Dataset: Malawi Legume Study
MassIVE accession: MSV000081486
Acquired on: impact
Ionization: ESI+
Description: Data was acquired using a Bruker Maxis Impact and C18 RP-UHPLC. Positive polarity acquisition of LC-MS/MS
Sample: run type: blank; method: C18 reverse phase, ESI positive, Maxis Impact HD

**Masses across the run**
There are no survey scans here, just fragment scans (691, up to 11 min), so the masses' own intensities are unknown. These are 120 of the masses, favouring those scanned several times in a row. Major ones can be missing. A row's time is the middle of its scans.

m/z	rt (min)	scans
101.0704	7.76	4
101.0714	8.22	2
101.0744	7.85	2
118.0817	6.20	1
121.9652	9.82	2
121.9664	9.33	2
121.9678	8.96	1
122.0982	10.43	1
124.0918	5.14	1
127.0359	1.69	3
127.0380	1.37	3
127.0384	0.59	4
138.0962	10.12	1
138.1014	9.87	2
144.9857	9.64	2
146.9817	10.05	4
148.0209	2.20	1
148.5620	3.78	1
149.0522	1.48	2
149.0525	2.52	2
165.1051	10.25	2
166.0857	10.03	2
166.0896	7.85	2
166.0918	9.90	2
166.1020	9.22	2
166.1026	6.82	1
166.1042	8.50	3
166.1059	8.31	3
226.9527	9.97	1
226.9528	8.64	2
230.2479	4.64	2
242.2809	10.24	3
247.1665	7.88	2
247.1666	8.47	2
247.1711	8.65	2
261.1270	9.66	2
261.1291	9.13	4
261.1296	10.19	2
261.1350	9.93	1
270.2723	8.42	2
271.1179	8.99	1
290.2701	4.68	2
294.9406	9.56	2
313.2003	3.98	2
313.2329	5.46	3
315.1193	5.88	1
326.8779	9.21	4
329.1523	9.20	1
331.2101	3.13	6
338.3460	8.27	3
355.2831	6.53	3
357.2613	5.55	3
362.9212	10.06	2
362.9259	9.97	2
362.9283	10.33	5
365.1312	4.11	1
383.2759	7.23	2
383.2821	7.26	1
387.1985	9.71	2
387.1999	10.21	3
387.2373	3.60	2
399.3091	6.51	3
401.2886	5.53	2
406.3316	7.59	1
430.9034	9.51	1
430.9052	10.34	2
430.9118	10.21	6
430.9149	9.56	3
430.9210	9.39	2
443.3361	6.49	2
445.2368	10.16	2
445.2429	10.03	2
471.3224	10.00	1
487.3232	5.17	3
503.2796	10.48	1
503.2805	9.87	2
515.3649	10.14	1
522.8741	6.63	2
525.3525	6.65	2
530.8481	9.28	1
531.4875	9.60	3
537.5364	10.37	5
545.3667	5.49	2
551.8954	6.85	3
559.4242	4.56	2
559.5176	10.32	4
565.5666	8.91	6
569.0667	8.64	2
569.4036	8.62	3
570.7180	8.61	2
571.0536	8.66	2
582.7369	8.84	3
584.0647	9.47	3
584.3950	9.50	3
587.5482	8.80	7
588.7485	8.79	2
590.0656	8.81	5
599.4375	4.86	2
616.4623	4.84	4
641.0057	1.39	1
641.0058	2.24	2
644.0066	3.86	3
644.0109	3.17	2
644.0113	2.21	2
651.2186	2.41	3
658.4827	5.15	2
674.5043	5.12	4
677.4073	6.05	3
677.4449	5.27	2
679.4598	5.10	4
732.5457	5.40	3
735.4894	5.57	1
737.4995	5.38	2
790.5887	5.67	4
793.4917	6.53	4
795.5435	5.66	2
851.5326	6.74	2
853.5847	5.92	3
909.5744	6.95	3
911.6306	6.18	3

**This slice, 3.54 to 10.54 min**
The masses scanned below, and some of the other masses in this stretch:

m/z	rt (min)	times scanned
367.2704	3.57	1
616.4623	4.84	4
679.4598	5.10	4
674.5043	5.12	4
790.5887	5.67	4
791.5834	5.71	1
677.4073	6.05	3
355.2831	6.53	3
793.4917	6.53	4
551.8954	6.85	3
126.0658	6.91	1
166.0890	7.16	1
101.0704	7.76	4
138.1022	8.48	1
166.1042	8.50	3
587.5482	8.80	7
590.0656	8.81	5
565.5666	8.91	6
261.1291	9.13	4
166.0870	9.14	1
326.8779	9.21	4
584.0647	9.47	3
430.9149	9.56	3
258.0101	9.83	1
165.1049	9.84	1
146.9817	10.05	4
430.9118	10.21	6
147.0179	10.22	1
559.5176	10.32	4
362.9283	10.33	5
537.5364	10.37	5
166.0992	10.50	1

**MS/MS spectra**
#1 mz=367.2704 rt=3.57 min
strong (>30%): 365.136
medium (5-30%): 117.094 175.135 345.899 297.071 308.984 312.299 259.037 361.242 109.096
Best ion formula, uncertain: C18H39O7+. Much of the strong signal is not assigned to this ion.

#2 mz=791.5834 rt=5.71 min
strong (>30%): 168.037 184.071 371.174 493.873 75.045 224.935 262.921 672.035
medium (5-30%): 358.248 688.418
By mass alone: 75.045 C3H7O2+.

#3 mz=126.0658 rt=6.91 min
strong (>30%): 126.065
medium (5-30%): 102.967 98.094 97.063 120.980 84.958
Best ion formula, uncertain: C5H8N3O+.

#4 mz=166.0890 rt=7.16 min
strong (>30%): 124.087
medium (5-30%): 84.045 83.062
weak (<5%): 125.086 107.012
By mass alone: 84.045 C4H6NO+.

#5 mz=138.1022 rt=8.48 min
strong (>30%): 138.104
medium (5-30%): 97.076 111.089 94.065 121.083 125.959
Composition C7H12N3+; not identified further.

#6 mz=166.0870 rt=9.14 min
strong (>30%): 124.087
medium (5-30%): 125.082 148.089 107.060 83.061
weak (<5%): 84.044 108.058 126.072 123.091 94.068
Best ion formula, uncertain: C9H12NO2+. A better scan would help confirm this.

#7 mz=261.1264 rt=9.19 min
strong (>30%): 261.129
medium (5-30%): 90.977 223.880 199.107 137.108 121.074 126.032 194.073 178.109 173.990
By mass alone: 137.108 C8H13N2+.

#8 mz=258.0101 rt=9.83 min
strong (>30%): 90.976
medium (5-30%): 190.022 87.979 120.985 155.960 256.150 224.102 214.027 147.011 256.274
Tentative formulas, best first: C14H6ClFNO+ 0.11.

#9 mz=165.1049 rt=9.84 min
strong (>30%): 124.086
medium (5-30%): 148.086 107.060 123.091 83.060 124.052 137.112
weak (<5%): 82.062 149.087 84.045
Unassigned.

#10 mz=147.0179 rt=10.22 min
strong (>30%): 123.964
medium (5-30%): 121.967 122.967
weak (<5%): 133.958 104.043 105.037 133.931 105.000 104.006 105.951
Likely inorganic or metal-containing ion. (p = 0.80)

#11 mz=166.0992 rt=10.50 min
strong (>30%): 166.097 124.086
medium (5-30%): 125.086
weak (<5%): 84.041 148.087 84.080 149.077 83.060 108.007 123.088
Ion C8H12N3O+, likely [M+H]+ of C8H11N3O; structure open. (p = 0.83).
Structure candidates for C8H11N3O [M+H]+, most likely first: N-(2,4-diaminophenyl)acetamide, CC(=O)Nc1ccc(N)cc1N (0.06); CC(=O)Nc1ccc(C)c(N)n1 (in silico) (0.05); CC(=O)Nc1nc(N)ccc1C (in silico) (0.04); CC(=O)Nc1cc(C)cc(N)n1 (in silico) (0.04); other (0.81)
Peak formulas, by exact mass: 124.086: C6H10N3+ (C2H2O lost); 166.097: precursor

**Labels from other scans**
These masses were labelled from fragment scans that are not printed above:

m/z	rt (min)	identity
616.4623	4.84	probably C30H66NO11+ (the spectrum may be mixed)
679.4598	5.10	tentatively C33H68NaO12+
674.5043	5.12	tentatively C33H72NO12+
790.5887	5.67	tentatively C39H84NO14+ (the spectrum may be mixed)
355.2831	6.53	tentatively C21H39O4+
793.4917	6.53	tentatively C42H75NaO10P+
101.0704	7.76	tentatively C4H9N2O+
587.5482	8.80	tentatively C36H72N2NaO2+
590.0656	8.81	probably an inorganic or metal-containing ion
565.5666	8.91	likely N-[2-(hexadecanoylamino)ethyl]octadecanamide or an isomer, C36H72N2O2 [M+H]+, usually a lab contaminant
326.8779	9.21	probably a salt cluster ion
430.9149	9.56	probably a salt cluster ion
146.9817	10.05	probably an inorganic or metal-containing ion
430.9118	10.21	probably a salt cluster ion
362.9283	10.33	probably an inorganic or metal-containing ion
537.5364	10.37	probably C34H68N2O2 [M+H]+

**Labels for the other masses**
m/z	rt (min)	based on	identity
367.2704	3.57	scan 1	tentatively C18H39O7+ (the spectrum may be mixed)
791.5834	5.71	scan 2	unlabelled
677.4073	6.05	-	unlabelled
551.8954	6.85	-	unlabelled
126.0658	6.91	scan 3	tentatively C5H8N3O+
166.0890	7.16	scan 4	unlabelled
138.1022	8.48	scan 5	probably C7H12N3+
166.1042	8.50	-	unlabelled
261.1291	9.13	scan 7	unlabelled
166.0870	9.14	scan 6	tentatively C9H12NO2+
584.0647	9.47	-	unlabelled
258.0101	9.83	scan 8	unlabelled
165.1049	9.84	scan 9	unlabelled
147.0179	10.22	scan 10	probably an inorganic or metal-containing ion
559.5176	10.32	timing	probably [M+Na]+ of the molecule that gives 537.5364 (C34H68N2O2)
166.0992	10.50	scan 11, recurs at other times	probably C8H11N3O [M+H]+ (perhaps background, or a peak's tail)

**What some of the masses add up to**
- At 10.37 min, 2 masses probably come from one molecule, C34H68N2O2: 537.5364 [M+H]+ and 559.5176 [M+Na]+.